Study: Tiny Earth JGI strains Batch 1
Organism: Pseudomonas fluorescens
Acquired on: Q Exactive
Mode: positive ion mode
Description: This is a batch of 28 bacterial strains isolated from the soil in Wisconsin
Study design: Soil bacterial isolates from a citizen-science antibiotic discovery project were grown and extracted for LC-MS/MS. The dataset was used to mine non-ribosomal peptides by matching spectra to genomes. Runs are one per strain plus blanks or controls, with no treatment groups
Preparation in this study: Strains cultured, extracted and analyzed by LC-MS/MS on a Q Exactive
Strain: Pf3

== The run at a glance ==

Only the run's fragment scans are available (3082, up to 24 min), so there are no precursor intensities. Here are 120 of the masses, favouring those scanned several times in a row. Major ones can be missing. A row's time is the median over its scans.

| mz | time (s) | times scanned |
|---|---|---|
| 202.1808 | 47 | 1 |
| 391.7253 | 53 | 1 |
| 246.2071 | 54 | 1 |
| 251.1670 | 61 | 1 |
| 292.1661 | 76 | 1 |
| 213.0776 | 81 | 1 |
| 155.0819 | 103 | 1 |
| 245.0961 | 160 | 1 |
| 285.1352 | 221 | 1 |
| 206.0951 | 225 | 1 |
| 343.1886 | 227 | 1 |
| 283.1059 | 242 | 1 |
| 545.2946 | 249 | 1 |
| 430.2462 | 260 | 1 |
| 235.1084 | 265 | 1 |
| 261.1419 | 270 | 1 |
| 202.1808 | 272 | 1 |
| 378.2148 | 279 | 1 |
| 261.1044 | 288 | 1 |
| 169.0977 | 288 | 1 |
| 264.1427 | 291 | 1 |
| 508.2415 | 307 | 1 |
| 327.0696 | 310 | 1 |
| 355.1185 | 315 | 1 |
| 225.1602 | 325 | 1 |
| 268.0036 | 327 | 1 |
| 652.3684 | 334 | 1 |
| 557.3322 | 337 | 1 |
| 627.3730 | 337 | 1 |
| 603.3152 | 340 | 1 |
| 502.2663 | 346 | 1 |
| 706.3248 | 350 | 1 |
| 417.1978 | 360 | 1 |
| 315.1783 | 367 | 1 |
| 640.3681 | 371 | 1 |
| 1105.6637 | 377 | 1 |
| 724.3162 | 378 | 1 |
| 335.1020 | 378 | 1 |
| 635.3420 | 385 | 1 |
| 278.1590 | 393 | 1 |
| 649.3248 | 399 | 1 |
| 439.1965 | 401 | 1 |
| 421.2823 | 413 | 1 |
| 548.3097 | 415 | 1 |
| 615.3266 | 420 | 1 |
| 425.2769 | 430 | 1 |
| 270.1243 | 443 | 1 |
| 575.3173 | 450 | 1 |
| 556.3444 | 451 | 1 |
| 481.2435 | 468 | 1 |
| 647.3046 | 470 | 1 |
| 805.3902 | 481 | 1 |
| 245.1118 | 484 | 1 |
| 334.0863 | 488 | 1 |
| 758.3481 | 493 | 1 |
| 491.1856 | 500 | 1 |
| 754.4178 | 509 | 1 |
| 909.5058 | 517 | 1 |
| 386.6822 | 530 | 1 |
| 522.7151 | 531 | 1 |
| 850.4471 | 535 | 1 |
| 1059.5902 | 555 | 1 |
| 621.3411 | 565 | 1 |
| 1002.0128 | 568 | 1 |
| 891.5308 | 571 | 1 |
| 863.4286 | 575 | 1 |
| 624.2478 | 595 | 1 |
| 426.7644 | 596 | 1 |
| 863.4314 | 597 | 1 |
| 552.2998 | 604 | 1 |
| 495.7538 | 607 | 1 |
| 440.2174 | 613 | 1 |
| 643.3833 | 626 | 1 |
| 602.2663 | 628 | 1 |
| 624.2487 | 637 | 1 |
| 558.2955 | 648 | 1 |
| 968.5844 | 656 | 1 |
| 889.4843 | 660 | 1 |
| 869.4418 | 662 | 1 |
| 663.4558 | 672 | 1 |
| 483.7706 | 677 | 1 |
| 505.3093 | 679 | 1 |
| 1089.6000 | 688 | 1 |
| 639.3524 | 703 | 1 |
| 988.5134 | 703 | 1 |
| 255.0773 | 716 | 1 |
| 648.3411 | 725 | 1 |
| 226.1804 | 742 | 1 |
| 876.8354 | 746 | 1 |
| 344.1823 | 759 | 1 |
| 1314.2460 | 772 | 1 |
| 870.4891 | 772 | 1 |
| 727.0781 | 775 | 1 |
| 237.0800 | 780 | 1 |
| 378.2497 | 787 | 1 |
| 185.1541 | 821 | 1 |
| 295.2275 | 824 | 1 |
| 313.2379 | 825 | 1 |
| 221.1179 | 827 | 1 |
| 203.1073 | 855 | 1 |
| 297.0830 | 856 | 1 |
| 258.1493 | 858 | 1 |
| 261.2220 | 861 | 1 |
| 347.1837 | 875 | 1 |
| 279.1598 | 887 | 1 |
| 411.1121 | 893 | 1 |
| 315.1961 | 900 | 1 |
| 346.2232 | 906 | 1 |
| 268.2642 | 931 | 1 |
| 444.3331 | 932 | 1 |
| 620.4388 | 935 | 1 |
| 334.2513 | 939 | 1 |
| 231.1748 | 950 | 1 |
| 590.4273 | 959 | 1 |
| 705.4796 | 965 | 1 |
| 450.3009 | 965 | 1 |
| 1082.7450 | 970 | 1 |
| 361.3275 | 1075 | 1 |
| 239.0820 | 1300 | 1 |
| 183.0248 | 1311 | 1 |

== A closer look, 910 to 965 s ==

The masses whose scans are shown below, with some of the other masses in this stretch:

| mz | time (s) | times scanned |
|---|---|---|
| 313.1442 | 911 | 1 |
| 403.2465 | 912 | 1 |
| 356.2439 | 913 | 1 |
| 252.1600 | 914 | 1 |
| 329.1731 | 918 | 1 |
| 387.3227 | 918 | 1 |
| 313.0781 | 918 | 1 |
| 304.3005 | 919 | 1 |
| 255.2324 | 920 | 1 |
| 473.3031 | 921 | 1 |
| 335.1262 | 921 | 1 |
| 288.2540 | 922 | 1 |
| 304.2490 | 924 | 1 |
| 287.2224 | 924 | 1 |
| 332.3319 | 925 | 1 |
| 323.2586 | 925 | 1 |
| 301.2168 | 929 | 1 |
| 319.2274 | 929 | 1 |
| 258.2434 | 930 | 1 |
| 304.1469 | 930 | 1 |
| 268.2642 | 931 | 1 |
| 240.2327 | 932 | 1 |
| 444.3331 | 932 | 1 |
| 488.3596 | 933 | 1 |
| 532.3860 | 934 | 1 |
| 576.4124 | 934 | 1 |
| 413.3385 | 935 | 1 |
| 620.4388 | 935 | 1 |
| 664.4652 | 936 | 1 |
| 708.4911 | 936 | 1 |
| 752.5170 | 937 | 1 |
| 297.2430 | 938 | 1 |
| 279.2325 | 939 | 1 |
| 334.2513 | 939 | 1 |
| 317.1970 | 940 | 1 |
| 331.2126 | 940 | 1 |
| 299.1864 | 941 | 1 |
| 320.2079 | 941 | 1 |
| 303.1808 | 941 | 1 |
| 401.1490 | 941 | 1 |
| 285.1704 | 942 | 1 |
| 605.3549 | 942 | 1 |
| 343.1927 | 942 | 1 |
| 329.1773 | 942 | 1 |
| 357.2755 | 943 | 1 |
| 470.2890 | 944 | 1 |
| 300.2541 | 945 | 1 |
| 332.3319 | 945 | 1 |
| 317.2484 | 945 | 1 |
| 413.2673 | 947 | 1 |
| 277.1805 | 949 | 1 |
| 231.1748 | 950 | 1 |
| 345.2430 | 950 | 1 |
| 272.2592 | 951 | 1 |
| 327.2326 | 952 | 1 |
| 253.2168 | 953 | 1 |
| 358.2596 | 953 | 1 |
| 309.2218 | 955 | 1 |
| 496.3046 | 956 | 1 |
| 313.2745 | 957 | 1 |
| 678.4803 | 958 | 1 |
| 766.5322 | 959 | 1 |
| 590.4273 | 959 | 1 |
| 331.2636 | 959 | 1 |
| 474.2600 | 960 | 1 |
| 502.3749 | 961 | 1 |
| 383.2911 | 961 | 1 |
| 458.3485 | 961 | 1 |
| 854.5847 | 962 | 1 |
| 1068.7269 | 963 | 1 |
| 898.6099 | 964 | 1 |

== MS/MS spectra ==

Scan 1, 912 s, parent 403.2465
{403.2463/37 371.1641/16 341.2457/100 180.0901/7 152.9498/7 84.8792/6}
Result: Ion C22H36NaO5+, likely [M+Na]+ of C22H36O5; structure open.
Possible structures for C22H36O5 [M+Na]+ (probability): Limaprost, CCCCC(C)CC(O)C=CC1C(O)CC(=O)C1CCCCC=CC(=O)O (11%) | none of these (89%)
Peak assignments: 341.2457: C21H34NaO2+ | 403.2463: C22H36NaO5+ (precursor)

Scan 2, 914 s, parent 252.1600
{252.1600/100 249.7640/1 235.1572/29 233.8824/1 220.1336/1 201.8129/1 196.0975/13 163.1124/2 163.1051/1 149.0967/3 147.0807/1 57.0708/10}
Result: [M+H]+ of 2,6-Di-tert-butyl-4-nitrophenol (C14H21NO3); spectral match. CC(C)(C)c1cc([N+](=O)[O-])cc(C(C)(C)C)c1O.
Peak assignments: 57.0708: C4H9+ | 149.0967: C10H13O+ | 163.1124: C11H15O+ | 196.0975: C10H14NO3+ | 220.1336: C13H18NO2+ | 235.1572: C14H21NO2+• | 252.1600: C14H22NO3+ (precursor)

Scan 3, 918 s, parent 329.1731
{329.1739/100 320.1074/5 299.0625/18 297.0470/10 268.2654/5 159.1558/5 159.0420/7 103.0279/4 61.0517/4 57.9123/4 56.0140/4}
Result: The ion is C18H26NaO4+. This ion alone may not settle the call.

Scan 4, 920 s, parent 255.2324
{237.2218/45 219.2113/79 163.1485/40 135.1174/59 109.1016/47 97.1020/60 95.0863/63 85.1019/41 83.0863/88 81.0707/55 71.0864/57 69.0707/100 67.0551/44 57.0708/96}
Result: The ion is C16H31O2+. Class: Fatty Acyls.
Peak assignments: 57.0708: C4H9+ | 67.0551: C5H7+ | 69.0707: C5H9+ | 71.0864: C5H11+ | 81.0707: C6H9+ | 83.0863: C6H11+ | 85.1019: C6H13+ | 95.0863: C7H11+ | 97.1020: C7H13+ | 109.1016: C8H13+ | 135.1174: C10H15+ | 219.2113: C16H27+ | 237.2218: C16H29O+

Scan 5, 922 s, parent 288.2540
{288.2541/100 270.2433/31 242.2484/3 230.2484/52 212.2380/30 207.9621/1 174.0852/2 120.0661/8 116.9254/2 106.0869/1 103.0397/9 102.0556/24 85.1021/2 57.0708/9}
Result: Ion C16H34NO3+, likely [M+H]+ of C16H33NO3; structure open.
Peak assignments: 57.0708: C4H9+ | 102.0556: C4H8NO2+ | 103.0397: C4H7O3+ | 120.0661: C4H10NO3+ | 212.2380: C14H30N+ | 230.2484: C14H32NO+ | 242.2484: C15H32NO+ | 270.2433: C16H32NO2+ | 288.2541: C16H34NO3+ (precursor)

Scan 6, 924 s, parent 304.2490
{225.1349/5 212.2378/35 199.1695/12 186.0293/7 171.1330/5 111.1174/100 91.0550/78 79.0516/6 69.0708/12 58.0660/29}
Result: The ion is C16H34NO4+.
Peak assignments: 69.0708: C5H9+ | 91.0550: C7H7+ | 111.1174: C8H15+ | 199.1695: C12H23O2+ | 212.2378: C14H30N+

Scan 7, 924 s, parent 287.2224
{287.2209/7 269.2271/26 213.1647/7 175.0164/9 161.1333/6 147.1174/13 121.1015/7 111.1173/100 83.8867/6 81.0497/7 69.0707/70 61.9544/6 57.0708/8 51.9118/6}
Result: Likely 2,2,4-Trimethyl-1,3-pentadienol diisobutyrate, CC(C)C(=O)OCC(C)(C)C(OC(=O)C(C)C)C(C)C (C16H30O4, [M+H]+). Class: Carboxylic acids and derivatives.
Possible structures for C16H30O4 [M+H]+ (probability): 2,2,4-Trimethyl-1,3-pentadienol diisobutyrate, CC(C)C(=O)OCC(C)(C)C(OC(=O)C(C)C)C(C)C (86%) | none of these (14%)
Peak assignments: 57.0708: C4H9+ | 69.0707: C5H9+ | 111.1173: C8H15+ | 121.1015: C9H13+ | 147.1174: C11H15+ | 287.2209: C16H31O4+ (precursor)

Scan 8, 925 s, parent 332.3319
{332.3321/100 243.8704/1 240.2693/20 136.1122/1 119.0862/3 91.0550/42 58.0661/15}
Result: Benzyl-dimethyl-tetradecylammonium, CCCCCCCCCCCCCC[N+](C)(C)Cc1ccccc1 or a close isomer (C23H42N, [M]+). Class: Benzene and substituted derivatives.
Peak assignments: 58.0661: C3H8N+ | 91.0550: C7H7+ | 119.0862: C9H11+ | 240.2693: C16H34N+ | 332.3321: C23H42N+ (precursor)

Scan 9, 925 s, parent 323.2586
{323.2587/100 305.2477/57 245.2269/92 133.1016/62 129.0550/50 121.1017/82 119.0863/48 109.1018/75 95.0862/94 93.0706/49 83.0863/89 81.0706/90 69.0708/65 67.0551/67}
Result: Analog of FA 20:4; mass difference +18.0106, +H2O. That gives C20H35O3+. Most simply water added: a hydrated form, or a less dehydrated ion of the same compound, position undetermined. The scaffold is a hypothesis.
Peak assignments: 67.0551: C5H7+ | 69.0708: C5H9+ | 81.0706: C6H9+ | 83.0863: C6H11+ | 93.0706: C7H9+ | 95.0862: C7H11+ | 109.1018: C8H13+ | 119.0863: C9H11+ | 121.1017: C9H13+ | 133.1016: C10H13+ | 245.2269: C18H29+ | 305.2477: C20H33O2+ | 323.2587: C20H35O3+ (precursor)

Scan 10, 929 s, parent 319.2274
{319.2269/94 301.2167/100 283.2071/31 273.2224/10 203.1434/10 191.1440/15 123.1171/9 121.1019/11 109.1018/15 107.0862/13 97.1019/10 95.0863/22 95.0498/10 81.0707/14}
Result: The ion is C20H31O3+.
Peak assignments: 81.0707: C6H9+ | 95.0498: C6H7O+ | 95.0863: C7H11+ | 97.1019: C7H13+ | 107.0862: C8H11+ | 109.1018: C8H13+ | 121.1019: C9H13+ | 123.1171: C9H15+ | 191.1440: C13H19O+ | 203.1434: C14H19O+ | 273.2224: C19H29O+ | 283.2071: C20H27O+ | 301.2167: C20H29O2+ | 319.2269: C20H31O3+ (precursor)

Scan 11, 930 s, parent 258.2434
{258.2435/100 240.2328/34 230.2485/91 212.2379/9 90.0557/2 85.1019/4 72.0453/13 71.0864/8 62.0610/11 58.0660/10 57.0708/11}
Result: Ion C15H32NO2+, likely [M+H]+ of C15H31NO2; structure open. Class: Carboxylic acids and derivatives.
Possible structures for C15H31NO2 [M+H]+ (probability): CCCCCCCCCCCCN(C=O)CCO (in silico) (20%) | none of these (80%)
Peak assignments: 57.0708: C4H9+ | 58.0660: C3H8N+ | 62.0610: C2H8NO+ | 71.0864: C5H11+ | 72.0453: C3H6NO+ | 85.1019: C6H13+ | 212.2379: C14H30N+ | 230.2485: C14H32NO+ | 240.2328: C15H30NO+ | 258.2435: C15H32NO2+ (precursor)

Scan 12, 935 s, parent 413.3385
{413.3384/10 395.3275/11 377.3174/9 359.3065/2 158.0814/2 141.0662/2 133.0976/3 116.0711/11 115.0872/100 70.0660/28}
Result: Ion C23H45N2O4+, likely [M+H]+ of C23H44N2O4; structure open. Class: Carboxylic acids and derivatives.
Peak assignments: 70.0660: C4H8N+ | 115.0872: C5H11N2O+ | 116.0711: C5H10NO2+ | 377.3174: C23H41N2O2+ | 395.3275: C23H43N2O3+ | 413.3384: C23H45N2O4+ (precursor)

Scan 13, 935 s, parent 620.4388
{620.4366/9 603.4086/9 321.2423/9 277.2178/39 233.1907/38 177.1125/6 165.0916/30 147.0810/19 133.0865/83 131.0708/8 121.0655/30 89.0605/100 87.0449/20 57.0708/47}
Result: Ion C32H62NO10+, likely [M+NH4]+ of C32H58O10; structure open.
Possible structures for C32H58O10 [M+NH4]+ (probability): Igepal CA, CC(C)(C)CC(C)(C)c1ccc(OCCOCCOCCOCCOCCOCCOCCOCCOCCO)cc1 (48%) | CCCCCCCCc1ccc(OCCOCCOCCOCCOCCOCCOCCOCCOCCO)cc1 (10%) | none of these (42%)
Peak assignments: 57.0708: C4H9+ | 87.0449: C4H7O2+ | 89.0605: C4H9O2+ | 121.0655: C8H9O+ | 131.0708: C6H11O3+ | 133.0865: C6H13O3+ | 147.0810: C10H11O+ | 165.0916: C10H13O2+ | 177.1125: C8H17O4+ | 233.1907: C16H25O+ | 277.2178: C18H29O2+ | 620.4366: C32H62NO10+ (precursor)

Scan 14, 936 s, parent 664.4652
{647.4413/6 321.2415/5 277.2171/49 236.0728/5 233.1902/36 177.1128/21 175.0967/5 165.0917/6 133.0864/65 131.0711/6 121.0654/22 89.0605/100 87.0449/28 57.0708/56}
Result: Ion C34H66NO11+, likely [M+NH4]+ of C34H62O11; structure open.
Possible structures for C34H62O11 [M+NH4]+ (probability): Oxtoxynol-10, CC(C)(C)CC(C)(C)c1ccc(OCCOCCOCCOCCOCCOCCOCCOCCOCCOCCO)cc1 (48%) | CCCCCCCCc1ccc(OCCOCCOCCOCCOCCOCCOCCOCCOCCOCCO)cc1 (10%) | none of these (42%)
Peak assignments: 57.0708: C4H9+ | 87.0449: C4H7O2+ | 89.0605: C4H9O2+ | 121.0654: C8H9O+ | 131.0711: C6H11O3+ | 133.0864: C6H13O3+ | 165.0917: C10H13O2+ | 175.0967: C8H15O4+ | 177.1128: C8H17O4+ | 233.1902: C16H25O+ | 277.2171: C18H29O2+

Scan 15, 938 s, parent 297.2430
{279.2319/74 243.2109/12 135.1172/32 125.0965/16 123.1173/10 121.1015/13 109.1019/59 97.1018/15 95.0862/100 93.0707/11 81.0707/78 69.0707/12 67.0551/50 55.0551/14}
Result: A weak lead: FA 18:1;O2, C18H34O4, [M+H-H2O]+.
Peak assignments: 55.0551: C4H7+ | 67.0551: C5H7+ | 69.0707: C5H9+ | 81.0707: C6H9+ | 93.0707: C7H9+ | 95.0862: C7H11+ | 97.1018: C7H13+ | 109.1019: C8H13+ | 121.1015: C9H13+ | 123.1173: C9H15+ | 125.0965: C8H13O+ | 135.1172: C10H15+ | 243.2109: C18H27+

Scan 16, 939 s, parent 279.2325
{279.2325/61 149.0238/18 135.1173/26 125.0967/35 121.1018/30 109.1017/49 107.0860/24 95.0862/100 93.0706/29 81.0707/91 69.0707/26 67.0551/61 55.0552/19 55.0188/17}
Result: Appears at about the same time as scan 15, and together they fit one molecule, C18H34O4, as [M+H-H2O]+ there and [M+H-2H2O]+ here. That would make the ion C18H31O2+.
Peak assignments: 55.0188: C3H3O+ | 55.0552: C4H7+ | 67.0551: C5H7+ | 69.0707: C5H9+ | 81.0707: C6H9+ | 93.0706: C7H9+ | 95.0862: C7H11+ | 107.0860: C8H11+ | 109.1017: C8H13+ | 121.1018: C9H13+ | 125.0967: C8H13O+ | 135.1173: C10H15+ | 279.2325: C18H31O2+ (precursor)

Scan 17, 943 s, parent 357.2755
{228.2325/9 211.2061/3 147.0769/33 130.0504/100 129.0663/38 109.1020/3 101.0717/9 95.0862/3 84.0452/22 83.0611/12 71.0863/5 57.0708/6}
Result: Neutral formula C19H36N2O4 ([M+H]+); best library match Gln-C14:0, SMILES CCCCCCCCCCCCCC(=O)NC(CCC(N)=O)C(=O)O. The spectrum does not place double bonds or branches.
Peak assignments: 83.0611: C4H7N2+ | 84.0452: C4H6NO+ | 95.0862: C7H11+ | 101.0717: C4H9N2O+ | 109.1020: C8H13+ | 129.0663: C5H9N2O2+ | 130.0504: C5H8NO3+ | 147.0769: C5H11N2O3+ | 211.2061: C14H27O+ | 228.2325: C14H30NO+

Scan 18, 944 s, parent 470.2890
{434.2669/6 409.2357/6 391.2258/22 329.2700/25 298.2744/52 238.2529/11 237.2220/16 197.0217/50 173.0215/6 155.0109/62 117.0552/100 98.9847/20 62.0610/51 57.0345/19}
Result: A weak lead: LPE 16:0;O, C21H44NO8P, [M+H]+.
Peak assignments: 57.0345: C3H5O+ | 62.0610: C2H8NO+ | 98.9847: H4O4P+ | 117.0552: C5H9O3+ | 155.0109: C3H8O5P+ | 173.0215: C3H10O6P+ | 197.0217: C5H10O6P+ | 237.2220: C16H29O+ | 238.2529: C16H32N+ | 298.2744: C18H36NO2+ | 329.2700: C19H37O4+ | 391.2258: C19H36O6P+ | 409.2357: C19H38O7P+ | 434.2669: C21H41NO6P+

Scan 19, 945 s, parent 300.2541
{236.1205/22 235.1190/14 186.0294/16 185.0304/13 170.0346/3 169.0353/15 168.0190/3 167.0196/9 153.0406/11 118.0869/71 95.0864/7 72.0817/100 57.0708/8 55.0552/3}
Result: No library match. No confident formula. Small ions: 118.0869 C5H12NO2+, 95.0864 C7H11+.

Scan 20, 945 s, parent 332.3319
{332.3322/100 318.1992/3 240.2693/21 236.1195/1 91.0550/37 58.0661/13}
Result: Benzyl-dimethyl-tetradecylammonium, CCCCCCCCCCCCCC[N+](C)(C)Cc1ccccc1 or a close isomer (C23H42N, [M]+). Class: Benzene and substituted derivatives.
Peak assignments: 58.0661: C3H8N+ | 91.0550: C7H7+ | 240.2693: C16H34N+ | 332.3322: C23H42N+ (precursor)

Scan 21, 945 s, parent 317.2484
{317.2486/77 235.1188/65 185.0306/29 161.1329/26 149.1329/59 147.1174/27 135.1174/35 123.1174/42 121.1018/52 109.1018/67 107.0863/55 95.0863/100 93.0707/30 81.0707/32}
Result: The ion is C21H33O2+.
Peak assignments: 81.0707: C6H9+ | 93.0707: C7H9+ | 95.0863: C7H11+ | 107.0863: C8H11+ | 109.1018: C8H13+ | 121.1018: C9H13+ | 123.1174: C9H15+ | 135.1174: C10H15+ | 147.1174: C11H15+ | 149.1329: C11H17+ | 161.1329: C12H17+ | 317.2486: C21H33O2+ (precursor)

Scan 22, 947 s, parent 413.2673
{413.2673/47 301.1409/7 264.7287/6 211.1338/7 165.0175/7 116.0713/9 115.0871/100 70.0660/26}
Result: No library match. No confident formula. Small ions: 116.0713 C5H10NO2+, 115.0871 C5H11N2O+.

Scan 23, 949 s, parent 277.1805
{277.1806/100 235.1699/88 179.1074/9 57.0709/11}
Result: The ion is C17H25O3+. Possibly formed in the source.
Peak assignments: 57.0709: C4H9+ | 179.1074: C11H15O2+ | 235.1699: C15H23O2+ | 277.1806: C17H25O3+ (precursor)

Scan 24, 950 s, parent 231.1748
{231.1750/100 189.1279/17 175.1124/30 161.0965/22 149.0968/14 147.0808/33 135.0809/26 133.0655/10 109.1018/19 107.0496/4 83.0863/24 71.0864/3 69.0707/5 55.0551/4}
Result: The ion is C16H23O+.
Peak assignments: 55.0551: C4H7+ | 69.0707: C5H9+ | 71.0864: C5H11+ | 83.0863: C6H11+ | 107.0496: C7H7O+ | 109.1018: C8H13+ | 133.0655: C9H9O+ | 135.0809: C9H11O+ | 147.0808: C10H11O+ | 149.0968: C10H13O+ | 161.0965: C11H13O+ | 175.1124: C12H15O+ | 189.1279: C13H17O+ | 231.1750: C16H23O+ (precursor)

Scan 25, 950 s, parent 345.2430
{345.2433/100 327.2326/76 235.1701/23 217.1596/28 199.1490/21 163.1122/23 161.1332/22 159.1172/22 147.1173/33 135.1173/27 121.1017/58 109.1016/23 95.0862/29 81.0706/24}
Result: The ion is C22H33O3+.
Peak assignments: 81.0706: C6H9+ | 95.0862: C7H11+ | 109.1016: C8H13+ | 121.1017: C9H13+ | 135.1173: C10H15+ | 147.1173: C11H15+ | 159.1172: C12H15+ | 161.1332: C12H17+ | 163.1122: C11H15O+ | 199.1490: C15H19+ | 217.1596: C15H21O+ | 235.1701: C15H23O2+ | 327.2326: C22H31O2+ | 345.2433: C22H33O3+ (precursor)

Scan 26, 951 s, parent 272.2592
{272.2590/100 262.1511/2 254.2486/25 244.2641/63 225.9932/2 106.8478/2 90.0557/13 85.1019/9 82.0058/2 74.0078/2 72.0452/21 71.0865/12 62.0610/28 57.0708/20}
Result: NAE 14:0, C16H33NO2, [M+H]+; N-acylethanolamine by its class-specific fragments.
Peak assignments: 57.0708: C4H9+ | 62.0610: C2H8NO+ | 71.0865: C5H11+ | 72.0452: C3H6NO+ | 85.1019: C6H13+ | 90.0557: C3H8NO2+ | 244.2641: C15H34NO+ | 254.2486: C16H32NO+ | 272.2590: C16H34NO2+ (precursor)

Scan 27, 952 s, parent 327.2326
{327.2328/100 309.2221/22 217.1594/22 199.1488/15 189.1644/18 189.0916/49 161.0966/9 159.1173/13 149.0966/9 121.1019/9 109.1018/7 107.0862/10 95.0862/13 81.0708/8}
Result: The ion is C22H31O2+.
Peak assignments: 81.0708: C6H9+ | 95.0862: C7H11+ | 107.0862: C8H11+ | 109.1018: C8H13+ | 121.1019: C9H13+ | 149.0966: C10H13O+ | 159.1173: C12H15+ | 161.0966: C11H13O+ | 189.0916: C12H13O2+ | 189.1644: C14H21+ | 199.1488: C15H19+ | 217.1594: C15H21O+ | 309.2221: C22H29O+ | 327.2328: C22H31O2+ (precursor)

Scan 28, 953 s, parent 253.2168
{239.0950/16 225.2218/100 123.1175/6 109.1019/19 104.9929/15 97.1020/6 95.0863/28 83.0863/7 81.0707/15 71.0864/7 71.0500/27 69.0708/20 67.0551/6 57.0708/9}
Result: The ion is C16H29O2+. Class: Fatty Acyls.
Peak assignments: 57.0708: C4H9+ | 67.0551: C5H7+ | 69.0708: C5H9+ | 71.0500: C4H7O+ | 71.0864: C5H11+ | 81.0707: C6H9+ | 83.0863: C6H11+ | 95.0863: C7H11+ | 97.1020: C7H13+ | 109.1019: C8H13+ | 123.1175: C9H15+ | 225.2218: C15H29O+

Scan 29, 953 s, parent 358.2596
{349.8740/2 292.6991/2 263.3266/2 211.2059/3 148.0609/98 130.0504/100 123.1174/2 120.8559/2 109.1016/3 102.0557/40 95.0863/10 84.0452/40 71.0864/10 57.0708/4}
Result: Level 2: C19H35NO5 | [M+H]+ | CCCCCCCCCCCCCC(=O)NC(CCC(=O)O)C(=O)O Chain isomers are possible.
Peak assignments: 84.0452: C4H6NO+ | 95.0863: C7H11+ | 102.0557: C4H8NO2+ | 109.1016: C8H13+ | 123.1174: C9H15+ | 130.0504: C5H8NO3+ | 148.0609: C5H10NO4+ | 211.2059: C14H27O+

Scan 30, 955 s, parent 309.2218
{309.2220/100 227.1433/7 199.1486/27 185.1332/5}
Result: Ion C22H29O+, likely [M+H]+ of C22H28O; structure open.
Peak assignments: 185.1332: C14H17+ | 199.1486: C15H19+ | 227.1433: C16H19O+ | 309.2220: C22H29O+ (precursor)

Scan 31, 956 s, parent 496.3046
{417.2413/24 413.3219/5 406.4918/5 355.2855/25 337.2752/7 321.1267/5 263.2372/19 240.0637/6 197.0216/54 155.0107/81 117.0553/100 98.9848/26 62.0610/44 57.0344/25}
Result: A weak lead: LPE 18:1;O, C23H46NO8P, [M+H]+.
Peak assignments: 57.0344: C3H5O+ | 62.0610: C2H8NO+ | 98.9848: H4O4P+ | 117.0553: C5H9O3+ | 155.0107: C3H8O5P+ | 197.0216: C5H10O6P+ | 240.0637: C7H15NO6P+ | 263.2372: C18H31O+ | 337.2752: C21H37O3+ | 355.2855: C21H39O4+ | 417.2413: C21H38O6P+

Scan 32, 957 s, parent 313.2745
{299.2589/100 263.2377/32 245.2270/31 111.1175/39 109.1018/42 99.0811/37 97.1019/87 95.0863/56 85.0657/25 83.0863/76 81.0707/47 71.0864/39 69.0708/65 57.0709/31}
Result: The ion is C19H37O3+. Class: Fatty Acyls.
Peak assignments: 57.0709: C4H9+ | 69.0708: C5H9+ | 71.0864: C5H11+ | 81.0707: C6H9+ | 83.0863: C6H11+ | 85.0657: C5H9O+ | 95.0863: C7H11+ | 97.1019: C7H13+ | 99.0811: C6H11O+ | 109.1018: C8H13+ | 111.1175: C8H15+ | 245.2270: C18H29+ | 263.2377: C18H31O+ | 299.2589: C18H35O3+

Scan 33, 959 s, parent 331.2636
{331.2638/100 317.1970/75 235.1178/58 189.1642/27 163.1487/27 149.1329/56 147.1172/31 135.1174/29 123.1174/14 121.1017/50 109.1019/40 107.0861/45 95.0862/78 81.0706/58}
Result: The ion is C22H35O2+. Possibly formed in the source.
Peak assignments: 81.0706: C6H9+ | 95.0862: C7H11+ | 107.0861: C8H11+ | 109.1019: C8H13+ | 121.1017: C9H13+ | 123.1174: C9H15+ | 135.1174: C10H15+ | 147.1172: C11H15+ | 149.1329: C11H17+ | 163.1487: C12H19+ | 189.1642: C14H21+ | 331.2638: C22H35O2+ (precursor)

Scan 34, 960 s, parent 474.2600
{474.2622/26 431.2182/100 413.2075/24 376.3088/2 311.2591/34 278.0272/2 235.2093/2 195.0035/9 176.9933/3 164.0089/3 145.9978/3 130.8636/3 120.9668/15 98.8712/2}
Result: A weak lead: LPE 16:1, C21H42NO7P, [M+Na]+.
Peak assignments: 195.0035: C3H9NaO6P+ | 311.2591: C19H35O3+ | 413.2075: C19H35NaO6P+ | 431.2182: C19H37NaO7P+ | 474.2622: C21H42NNaO7P+ (precursor)

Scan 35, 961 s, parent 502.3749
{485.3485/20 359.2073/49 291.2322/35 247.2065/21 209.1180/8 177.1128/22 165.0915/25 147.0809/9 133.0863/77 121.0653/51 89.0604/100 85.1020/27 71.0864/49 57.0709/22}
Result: The ion is C27H52NO7+. Class: Benzene and substituted derivatives.
Peak assignments: 57.0709: C4H9+ | 71.0864: C5H11+ | 85.1020: C6H13+ | 121.0653: C8H9O+ | 147.0809: C10H11O+ | 165.0915: C10H13O2+ | 209.1180: C12H17O3+ | 247.2065: C17H27O+ | 359.2073: C18H31O7+ | 485.3485: C27H49O7+

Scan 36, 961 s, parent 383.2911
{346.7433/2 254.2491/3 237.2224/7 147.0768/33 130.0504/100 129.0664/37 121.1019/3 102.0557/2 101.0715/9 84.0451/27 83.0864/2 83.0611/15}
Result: [M+H]+ of FA 16:1 amide of glutamine, C21H38N2O4; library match, given at the level the spectrum supports. Compound class: N-acyl amide.
Peak assignments: 83.0611: C4H7N2+ | 83.0864: C6H11+ | 84.0451: C4H6NO+ | 101.0715: C4H9N2O+ | 102.0557: C4H8NO2+ | 121.1019: C9H13+ | 129.0664: C5H9N2O2+ | 130.0504: C5H8NO3+ | 147.0768: C5H11N2O3+ | 237.2224: C16H29O+ | 254.2491: C16H32NO+

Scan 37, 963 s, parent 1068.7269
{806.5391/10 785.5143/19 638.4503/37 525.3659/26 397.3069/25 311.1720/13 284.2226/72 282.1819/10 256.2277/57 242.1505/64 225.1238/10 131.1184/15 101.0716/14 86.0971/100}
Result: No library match. No confident formula. Small ions: 131.1184 C6H15N2O+, 101.0716 C4H9N2O+, 86.0971 C5H12N+.

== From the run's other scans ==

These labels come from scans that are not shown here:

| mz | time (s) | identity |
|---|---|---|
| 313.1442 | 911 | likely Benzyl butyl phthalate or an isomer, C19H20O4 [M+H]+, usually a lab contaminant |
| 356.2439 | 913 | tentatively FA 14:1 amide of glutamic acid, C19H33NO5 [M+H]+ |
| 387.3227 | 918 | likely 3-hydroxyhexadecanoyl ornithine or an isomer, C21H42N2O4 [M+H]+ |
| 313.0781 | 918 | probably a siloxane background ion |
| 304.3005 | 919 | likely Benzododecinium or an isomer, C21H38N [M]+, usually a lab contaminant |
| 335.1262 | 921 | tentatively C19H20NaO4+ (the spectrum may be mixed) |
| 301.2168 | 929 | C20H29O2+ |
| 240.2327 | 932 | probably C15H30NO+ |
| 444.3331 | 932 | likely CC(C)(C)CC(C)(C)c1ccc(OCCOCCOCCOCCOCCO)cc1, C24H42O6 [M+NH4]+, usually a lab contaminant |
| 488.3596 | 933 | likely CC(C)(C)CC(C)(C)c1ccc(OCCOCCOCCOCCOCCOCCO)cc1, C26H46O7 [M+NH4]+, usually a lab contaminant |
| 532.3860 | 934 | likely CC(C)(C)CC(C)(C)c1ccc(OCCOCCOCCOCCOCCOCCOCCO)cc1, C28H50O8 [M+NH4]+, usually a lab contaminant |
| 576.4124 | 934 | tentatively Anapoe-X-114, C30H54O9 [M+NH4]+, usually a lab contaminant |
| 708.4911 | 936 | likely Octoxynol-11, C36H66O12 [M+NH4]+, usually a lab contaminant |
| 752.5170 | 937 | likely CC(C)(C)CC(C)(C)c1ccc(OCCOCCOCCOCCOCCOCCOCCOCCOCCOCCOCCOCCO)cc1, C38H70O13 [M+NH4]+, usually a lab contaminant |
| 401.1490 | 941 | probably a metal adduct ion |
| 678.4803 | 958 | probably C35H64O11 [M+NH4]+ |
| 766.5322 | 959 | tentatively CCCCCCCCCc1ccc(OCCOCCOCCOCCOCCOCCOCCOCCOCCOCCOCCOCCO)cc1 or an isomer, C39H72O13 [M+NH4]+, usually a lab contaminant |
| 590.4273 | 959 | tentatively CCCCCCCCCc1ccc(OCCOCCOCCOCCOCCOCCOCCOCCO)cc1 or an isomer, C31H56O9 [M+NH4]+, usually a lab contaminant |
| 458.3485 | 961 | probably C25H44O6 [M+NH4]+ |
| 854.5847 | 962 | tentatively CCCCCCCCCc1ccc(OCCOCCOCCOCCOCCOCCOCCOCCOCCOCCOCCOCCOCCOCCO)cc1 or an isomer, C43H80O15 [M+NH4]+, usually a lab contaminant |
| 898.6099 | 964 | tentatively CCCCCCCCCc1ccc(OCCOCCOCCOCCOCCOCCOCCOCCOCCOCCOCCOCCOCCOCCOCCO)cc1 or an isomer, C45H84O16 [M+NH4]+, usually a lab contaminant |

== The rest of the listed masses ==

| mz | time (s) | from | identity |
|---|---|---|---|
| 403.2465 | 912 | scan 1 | probably C22H36O5 [M+Na]+ |
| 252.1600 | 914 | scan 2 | putatively 2,6-Di-tert-butyl-4-nitrophenol, C14H21NO3 [M+H]+, usually a lab contaminant |
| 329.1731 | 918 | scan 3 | probably C18H26NaO4+ |
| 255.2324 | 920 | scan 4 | C16H31O2+ |
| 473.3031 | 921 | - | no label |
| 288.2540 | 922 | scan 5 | probably C16H33NO3 [M+H]+ |
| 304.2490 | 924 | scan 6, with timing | probably [M+NH4]+ of the molecule that gives 287.2224 (C16H30O4), usually a lab contaminant |
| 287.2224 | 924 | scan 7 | likely 2,2,4-Trimethyl-1,3-pentadienol diisobutyrate, C16H30O4 [M+H]+, usually a lab contaminant |
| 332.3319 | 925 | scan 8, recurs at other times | Benzyl-dimethyl-tetradecylammonium or an isomer, C23H42N [M]+, usually a lab contaminant (perhaps background, or a peak's tail) |
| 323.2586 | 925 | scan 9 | C20H35O3+ |
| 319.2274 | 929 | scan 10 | C20H31O3+ |
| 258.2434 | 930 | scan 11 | probably C15H31NO2 [M+H]+ |
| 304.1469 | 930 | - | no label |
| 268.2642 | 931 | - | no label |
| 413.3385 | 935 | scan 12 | probably C23H44N2O4 [M+H]+ |
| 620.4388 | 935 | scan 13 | probably C32H58O10 [M+NH4]+, in a PEG-type series, so probably a contaminant |
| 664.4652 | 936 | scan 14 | probably C34H62O11 [M+NH4]+, in a PEG-type series, so probably a contaminant |
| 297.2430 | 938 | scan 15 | tentatively FA 18:1;O2, C18H34O4 [M+H-H2O]+ |
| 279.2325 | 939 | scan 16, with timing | probably [M+H-2H2O]+ of the molecule that gives 297.2430 (tentatively FA 18:1;O2) |
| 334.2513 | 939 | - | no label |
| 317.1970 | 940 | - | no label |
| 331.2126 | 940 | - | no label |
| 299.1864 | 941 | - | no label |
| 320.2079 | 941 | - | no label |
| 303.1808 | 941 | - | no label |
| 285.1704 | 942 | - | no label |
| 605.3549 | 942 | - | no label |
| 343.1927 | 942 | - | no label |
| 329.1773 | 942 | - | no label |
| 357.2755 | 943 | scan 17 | putatively Gln-C14:0 or an isomer, C19H36N2O4 [M+H]+ |
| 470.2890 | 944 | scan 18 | tentatively LPE 16:0;O, C21H44NO8P [M+H]+ |
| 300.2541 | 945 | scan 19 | no label |
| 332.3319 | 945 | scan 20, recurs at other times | Benzyl-dimethyl-tetradecylammonium or an isomer, C23H42N [M]+, usually a lab contaminant (perhaps background, or a peak's tail) |
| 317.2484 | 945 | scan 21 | C21H33O2+ |
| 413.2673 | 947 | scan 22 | no label |
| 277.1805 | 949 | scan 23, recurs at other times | C17H25O3+ (perhaps background, or a peak's tail) |
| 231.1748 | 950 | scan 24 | C16H23O+ |
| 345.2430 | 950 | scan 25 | C22H33O3+ |
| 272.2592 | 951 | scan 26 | NAE 14:0, C16H33NO2 [M+H]+ |
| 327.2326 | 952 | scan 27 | C22H31O2+ |
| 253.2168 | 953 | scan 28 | C16H29O2+ |
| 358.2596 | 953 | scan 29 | putatively CCCCCCCCCCCCCC(=O)NC(CCC(=O)O)C(=O)O or an isomer, C19H35NO5 [M+H]+ |
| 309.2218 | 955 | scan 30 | probably C22H28O [M+H]+ |
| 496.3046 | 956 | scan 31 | tentatively LPE 18:1;O, C23H46NO8P [M+H]+ |
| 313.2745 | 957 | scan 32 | C19H37O3+ |
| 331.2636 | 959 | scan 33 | C22H35O2+ |
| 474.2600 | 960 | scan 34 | tentatively LPE 16:1, C21H42NO7P [M+Na]+ |
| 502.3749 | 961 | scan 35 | C27H52NO7+ |
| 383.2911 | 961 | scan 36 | putatively FA 16:1 amide of glutamine, C21H38N2O4 [M+H]+ |
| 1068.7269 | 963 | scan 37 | no label |

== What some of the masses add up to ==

- At 924 s, 2 masses probably come from one molecule, likely 2,2,4-Trimethyl-1,3-pentadienol diisobutyrate (C16H30O4), usually a lab contaminant: 287.2224 [M+H]+ and 304.2490 [M+NH4]+.
- At 938 s, 2 masses probably come from one molecule, tentatively FA 18:1;O2 (C18H34O4): 297.2430 [M+H-H2O]+ and 279.2325 [M+H-2H2O]+.